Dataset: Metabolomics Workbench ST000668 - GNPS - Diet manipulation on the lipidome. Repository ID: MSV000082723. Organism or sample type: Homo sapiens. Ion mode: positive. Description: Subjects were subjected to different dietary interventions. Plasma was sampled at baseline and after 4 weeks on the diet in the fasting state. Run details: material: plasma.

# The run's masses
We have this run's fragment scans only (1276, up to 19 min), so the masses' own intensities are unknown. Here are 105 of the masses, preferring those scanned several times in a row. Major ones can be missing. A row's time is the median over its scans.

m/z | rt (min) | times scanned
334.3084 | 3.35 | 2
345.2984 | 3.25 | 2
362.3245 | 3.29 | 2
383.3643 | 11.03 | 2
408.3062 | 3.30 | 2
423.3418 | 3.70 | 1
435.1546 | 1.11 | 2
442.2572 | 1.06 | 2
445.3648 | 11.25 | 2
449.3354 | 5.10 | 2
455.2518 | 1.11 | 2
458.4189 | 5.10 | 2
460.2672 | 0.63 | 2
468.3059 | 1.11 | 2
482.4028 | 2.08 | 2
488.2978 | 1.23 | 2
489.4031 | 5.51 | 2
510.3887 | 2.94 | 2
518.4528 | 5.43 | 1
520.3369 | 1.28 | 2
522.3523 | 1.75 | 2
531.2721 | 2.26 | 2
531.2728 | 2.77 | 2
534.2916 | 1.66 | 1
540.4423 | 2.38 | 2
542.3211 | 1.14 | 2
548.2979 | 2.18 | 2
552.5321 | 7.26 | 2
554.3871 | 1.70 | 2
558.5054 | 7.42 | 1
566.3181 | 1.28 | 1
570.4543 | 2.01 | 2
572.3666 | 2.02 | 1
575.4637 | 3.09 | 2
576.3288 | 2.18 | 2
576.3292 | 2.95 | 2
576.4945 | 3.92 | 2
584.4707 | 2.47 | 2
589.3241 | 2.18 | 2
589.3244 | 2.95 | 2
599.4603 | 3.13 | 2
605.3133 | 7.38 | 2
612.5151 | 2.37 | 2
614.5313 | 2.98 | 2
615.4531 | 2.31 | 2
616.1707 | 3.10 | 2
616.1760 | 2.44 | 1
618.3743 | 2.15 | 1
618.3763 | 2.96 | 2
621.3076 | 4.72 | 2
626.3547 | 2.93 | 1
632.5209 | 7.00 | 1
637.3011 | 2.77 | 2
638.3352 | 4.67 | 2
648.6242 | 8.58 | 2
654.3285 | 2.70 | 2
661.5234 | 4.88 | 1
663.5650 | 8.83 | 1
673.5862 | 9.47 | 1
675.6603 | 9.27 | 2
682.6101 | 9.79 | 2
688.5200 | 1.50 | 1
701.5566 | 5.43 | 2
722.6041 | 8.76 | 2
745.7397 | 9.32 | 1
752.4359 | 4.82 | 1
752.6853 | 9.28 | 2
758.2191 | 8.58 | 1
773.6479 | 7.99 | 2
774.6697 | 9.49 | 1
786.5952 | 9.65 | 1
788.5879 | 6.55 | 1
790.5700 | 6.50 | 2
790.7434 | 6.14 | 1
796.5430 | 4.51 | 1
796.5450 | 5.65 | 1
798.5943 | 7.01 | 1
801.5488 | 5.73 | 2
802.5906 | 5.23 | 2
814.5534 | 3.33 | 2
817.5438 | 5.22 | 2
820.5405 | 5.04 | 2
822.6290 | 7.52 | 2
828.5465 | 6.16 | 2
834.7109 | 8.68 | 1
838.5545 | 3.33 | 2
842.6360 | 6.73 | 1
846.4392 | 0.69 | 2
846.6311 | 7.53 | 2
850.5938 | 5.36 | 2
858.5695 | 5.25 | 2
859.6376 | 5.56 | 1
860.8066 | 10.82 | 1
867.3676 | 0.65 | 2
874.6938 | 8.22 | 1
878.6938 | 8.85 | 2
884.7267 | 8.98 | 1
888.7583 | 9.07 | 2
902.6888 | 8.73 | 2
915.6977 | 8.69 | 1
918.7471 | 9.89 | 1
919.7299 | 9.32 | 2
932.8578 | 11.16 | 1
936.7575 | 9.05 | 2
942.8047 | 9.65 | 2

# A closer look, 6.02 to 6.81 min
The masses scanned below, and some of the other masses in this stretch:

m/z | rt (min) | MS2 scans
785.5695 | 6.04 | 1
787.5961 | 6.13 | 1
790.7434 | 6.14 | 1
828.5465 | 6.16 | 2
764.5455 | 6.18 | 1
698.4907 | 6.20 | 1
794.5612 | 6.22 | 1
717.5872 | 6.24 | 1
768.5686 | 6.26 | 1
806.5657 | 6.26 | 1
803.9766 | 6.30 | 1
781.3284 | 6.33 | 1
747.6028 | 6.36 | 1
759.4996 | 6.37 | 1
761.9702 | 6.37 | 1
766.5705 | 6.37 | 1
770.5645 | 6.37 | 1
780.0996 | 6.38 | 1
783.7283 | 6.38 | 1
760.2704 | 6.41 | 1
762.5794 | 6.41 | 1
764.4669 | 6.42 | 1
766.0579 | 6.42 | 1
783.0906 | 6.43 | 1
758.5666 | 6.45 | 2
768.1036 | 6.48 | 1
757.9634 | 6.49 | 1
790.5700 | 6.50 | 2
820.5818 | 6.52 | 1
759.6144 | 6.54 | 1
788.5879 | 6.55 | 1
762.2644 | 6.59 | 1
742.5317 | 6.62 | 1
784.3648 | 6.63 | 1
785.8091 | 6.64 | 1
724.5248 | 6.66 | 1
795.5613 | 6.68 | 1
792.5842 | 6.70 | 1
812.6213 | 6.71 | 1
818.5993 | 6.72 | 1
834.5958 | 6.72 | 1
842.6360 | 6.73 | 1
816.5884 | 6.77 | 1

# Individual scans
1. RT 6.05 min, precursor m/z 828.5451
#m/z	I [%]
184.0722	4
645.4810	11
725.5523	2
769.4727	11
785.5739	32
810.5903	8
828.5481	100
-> Best ion formula, uncertain: C46H80NNaO8P+.

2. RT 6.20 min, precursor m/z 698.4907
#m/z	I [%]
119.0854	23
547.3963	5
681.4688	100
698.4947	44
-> Best ion formula, uncertain: C42H68NO7+. Estimated probability 0.58.
Candidates for C42H64O7 [M+NH4]+, with the chance of each: CCCCCCCCCCCCCCCCCC(=O)OCC(O)C1OC(c2ccc(C)c(C)c2)OC2COC(c3ccc(C)c(C)c3)OC21: 14%; none of these: 86%
Assigned peaks: 698.4947 C42H68NO7+ (precursor); 681.4688 C42H65O7+; 547.3963 C33H55O6+; 119.0854 C9H11+

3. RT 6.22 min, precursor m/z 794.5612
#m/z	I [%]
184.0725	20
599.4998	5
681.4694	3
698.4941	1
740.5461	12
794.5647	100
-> Best ion formula, uncertain: C45H81NO8P+. This scan alone may not settle the call. Estimated probability 0.73.
Assigned peaks: 794.5647 C45H81NO8P+ (precursor); 681.4694 C38H68NO7P+•; 599.4998 C39H67O4+; 184.0725 C5H15NO4P+

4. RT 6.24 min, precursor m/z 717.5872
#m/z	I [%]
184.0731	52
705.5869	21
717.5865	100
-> Level 3: SM 35:1;O2 | C40H81N2O6P | [M+H]+.
Assigned peaks: 717.5865 C40H82N2O6P+ (precursor); 184.0731 C5H15NO4P+

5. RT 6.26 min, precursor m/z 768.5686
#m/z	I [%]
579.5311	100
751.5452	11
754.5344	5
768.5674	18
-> Lipid: PG 34:0 (C40H79O10P, [M+NH4]+).
Assigned peaks: 768.5674 C40H83NO10P+ (precursor); 751.5452 C40H80O10P+; 579.5311 C37H71O4+

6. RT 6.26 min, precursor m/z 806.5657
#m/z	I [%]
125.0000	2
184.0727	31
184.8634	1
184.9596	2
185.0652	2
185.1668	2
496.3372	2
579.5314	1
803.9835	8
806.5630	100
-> [M+H]+ of PC 38:6, C46H80NO8P (rule-based lipid annotation).
Assigned peaks: 806.5630 C46H81NO8P+ (precursor); 579.5314 C37H71O4+; 496.3372 C24H51NO7P+; 184.0727 C5H15NO4P+; 125.0000 C2H6O4P+

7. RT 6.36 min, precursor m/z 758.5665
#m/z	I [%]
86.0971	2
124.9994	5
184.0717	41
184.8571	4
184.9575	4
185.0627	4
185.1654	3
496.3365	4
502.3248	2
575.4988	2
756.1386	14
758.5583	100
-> Level 3: PC 34:2 | C42H80NO8P | [M+H]+.
Assigned peaks: 758.5583 C42H81NO8P+ (precursor); 575.4988 C37H67O4+; 496.3365 C24H51NO7P+; 124.9994 C2H6O4P+; 86.0971 C5H12N+

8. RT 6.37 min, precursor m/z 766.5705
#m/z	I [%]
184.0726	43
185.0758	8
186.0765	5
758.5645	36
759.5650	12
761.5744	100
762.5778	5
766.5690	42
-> Best ion formula, uncertain: C44H81NO7P+. Much of the strong signal is not assigned to this ion.

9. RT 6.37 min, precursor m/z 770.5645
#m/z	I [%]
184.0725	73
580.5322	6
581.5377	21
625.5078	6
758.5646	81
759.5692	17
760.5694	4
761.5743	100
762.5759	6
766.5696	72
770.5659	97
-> Ion formula C43H81NO8P+; adduct and structure open.

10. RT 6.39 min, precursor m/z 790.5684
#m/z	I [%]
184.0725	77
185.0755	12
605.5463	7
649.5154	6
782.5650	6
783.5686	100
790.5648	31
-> ether phosphatidylcholine; PC O-38:7; C46H80NO7P; [M+H]+. Sum composition; the individual chains are not resolved.
Assigned peaks: 790.5648 C46H81NO7P+ (precursor); 605.5463 C39H73O4+; 184.0725 C5H15NO4P+

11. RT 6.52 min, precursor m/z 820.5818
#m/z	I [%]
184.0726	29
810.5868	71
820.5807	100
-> Best ion formula, uncertain: C47H83NO8P+.

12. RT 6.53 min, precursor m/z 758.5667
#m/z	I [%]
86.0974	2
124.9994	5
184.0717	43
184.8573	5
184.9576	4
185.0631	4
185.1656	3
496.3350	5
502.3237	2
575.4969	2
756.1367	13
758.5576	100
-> phosphatidylcholine; PC 34:2; C42H80NO8P; [M+H]+.
Assigned peaks: 184.0717 C5H15NO4P+; 124.9994 C2H6O4P+

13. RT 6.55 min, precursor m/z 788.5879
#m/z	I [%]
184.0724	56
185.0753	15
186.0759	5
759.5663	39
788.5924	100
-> Best ion formula, uncertain: C42H83N3O8P+. Estimated probability 0.59.
Candidates for C42H82N3O8P [M+H]+, with the chance of each: CCCCCCCCCCCCCCCCCC(=O)OCC(COP(=O)([O-])OCC[N+](C)(C)C)OC(=O)CCCCC1(CCCCCCCCCC)N=N1: 12%; CCCCCCCCCCCCCCCC(=O)OCC(COP(=O)([O-])OCC[N+](C)(C)C)OC(=O)CCCCCCCCCCCCC1(CCCC)N=N1: 6%; CCCCCCCCCCCCCCCCCC(=O)OCC(COP(=O)([O-])OCC[N+](C)(C)C)OC(=O)CCCCCCCCCCC1(CCCC)N=N1: 3%; none of these: 79%
Assigned peaks: 788.5924 C42H83N3O8P+ (precursor); 759.5663 C41H80N2O8P+; 184.0724 C5H15NO4P+

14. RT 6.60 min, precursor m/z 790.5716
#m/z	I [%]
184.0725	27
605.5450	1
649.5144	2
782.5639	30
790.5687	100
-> Level 3: PC O-38:7 | C46H80NO7P | [M+H]+.
Assigned peaks: 790.5687 C46H81NO7P+ (precursor); 184.0725 C5H15NO4P+

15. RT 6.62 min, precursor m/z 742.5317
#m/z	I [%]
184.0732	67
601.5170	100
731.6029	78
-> Best ion formula, uncertain: C41H77NO8P+. Estimated probability 0.81. Class: Glycerophospholipids.
Assigned peaks: 601.5170 C39H69O4+; 184.0732 C5H15NO4P+

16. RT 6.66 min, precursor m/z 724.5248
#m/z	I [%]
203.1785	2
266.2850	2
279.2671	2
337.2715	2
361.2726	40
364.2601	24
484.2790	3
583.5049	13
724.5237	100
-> Ion formula C41H75NO7P+; adduct and structure open. Estimated probability 1.00. Class: Glycerophospholipids.
Assigned peaks: 724.5237 C41H75NO7P+ (precursor); 583.5049 C39H67O3+; 484.2790 C25H43NO6P+; 364.2601 C18H39NO4P+; 361.2726 C23H37O3+; 337.2715 C21H37O3+; 279.2671 C19H35O+; 203.1785 C15H23+

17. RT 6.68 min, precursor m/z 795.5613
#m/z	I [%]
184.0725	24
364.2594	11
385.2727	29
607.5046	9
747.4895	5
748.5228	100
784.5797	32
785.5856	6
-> Likely formula C44H76NO8P ([M+NH4]+, ion C44H80N2O8P+). Estimated probability 0.76.
Assigned peaks: 748.5228 C43H75NO7P+; 385.2727 C25H37O3+; 364.2594 C18H39NO4P+; 184.0725 C5H15NO4P+

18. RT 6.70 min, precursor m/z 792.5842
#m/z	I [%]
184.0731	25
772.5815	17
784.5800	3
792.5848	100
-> Level 3: PC O-38:6 | C46H82NO7P | [M+H]+.
Assigned peaks: 792.5848 C46H83NO7P+ (precursor); 184.0731 C5H15NO4P+

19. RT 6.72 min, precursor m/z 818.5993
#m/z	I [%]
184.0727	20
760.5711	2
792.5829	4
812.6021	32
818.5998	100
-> ether phosphatidylcholine; PC O-40:7; C48H84NO7P; [M+H]+.
Assigned peaks: 818.5998 C48H85NO7P+ (precursor); 184.0727 C5H15NO4P+

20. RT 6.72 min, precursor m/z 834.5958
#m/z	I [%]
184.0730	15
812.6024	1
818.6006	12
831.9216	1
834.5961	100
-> Likely formula C48H84NO8P ([M+H]+, ion C48H85NO8P+). Estimated probability 0.88. Class: Glycerophospholipids.
Assigned peaks: 834.5961 C48H85NO8P+ (precursor); 184.0730 C5H15NO4P+

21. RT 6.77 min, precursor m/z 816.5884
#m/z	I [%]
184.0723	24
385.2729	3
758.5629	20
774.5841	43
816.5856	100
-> ether phosphatidylcholine; PC O-40:8; C48H82NO7P; [M+H]+.
Assigned peaks: 816.5856 C48H83NO7P+ (precursor); 385.2729 C25H37O3+; 184.0723 C5H15NO4P+

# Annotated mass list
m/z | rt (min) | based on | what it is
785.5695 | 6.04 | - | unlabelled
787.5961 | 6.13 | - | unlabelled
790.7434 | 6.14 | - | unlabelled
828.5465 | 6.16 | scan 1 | tentatively C46H80NNaO8P+
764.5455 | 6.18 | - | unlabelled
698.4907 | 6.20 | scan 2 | tentatively C42H68NO7+
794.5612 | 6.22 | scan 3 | tentatively C45H81NO8P+
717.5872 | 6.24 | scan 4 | SM 35:1;O2, C40H81N2O6P [M+H]+
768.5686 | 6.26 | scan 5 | PG 34:0 or its isomer BMP, C40H79O10P [M+NH4]+
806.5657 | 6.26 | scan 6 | PC 38:6, C46H80NO8P [M+H]+
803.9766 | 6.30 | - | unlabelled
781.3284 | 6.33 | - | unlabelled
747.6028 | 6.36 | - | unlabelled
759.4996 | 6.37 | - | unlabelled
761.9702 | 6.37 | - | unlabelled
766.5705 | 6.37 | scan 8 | tentatively C44H81NO7P+ (the spectrum may be mixed)
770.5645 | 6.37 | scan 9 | probably C43H81NO8P+
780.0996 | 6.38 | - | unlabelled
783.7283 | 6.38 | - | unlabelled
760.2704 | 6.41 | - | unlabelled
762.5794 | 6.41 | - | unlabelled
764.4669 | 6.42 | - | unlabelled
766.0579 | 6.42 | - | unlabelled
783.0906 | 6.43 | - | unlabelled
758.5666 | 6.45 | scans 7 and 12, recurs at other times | PC 34:2, C42H80NO8P [M+H]+ (perhaps background, or a peak's tail)
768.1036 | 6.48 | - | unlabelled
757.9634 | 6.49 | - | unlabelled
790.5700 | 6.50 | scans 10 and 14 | PC O-38:7, C46H80NO7P [M+H]+
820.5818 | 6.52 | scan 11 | tentatively C47H83NO8P+
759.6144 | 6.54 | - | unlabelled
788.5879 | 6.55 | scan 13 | tentatively C42H83N3O8P+
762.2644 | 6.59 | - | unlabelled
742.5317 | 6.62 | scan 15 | tentatively C41H77NO8P+
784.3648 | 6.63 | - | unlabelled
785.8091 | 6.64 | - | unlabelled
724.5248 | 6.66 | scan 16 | C41H75NO7P+
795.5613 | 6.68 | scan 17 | probably C44H76NO8P [M+NH4]+
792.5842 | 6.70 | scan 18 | PC O-38:6, C46H82NO7P [M+H]+
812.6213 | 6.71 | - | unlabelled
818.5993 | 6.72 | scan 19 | PC O-40:7, C48H84NO7P [M+H]+
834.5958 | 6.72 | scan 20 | probably C48H84NO8P [M+H]+
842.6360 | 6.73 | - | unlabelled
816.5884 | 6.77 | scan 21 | PC O-40:8, C48H82NO7P [M+H]+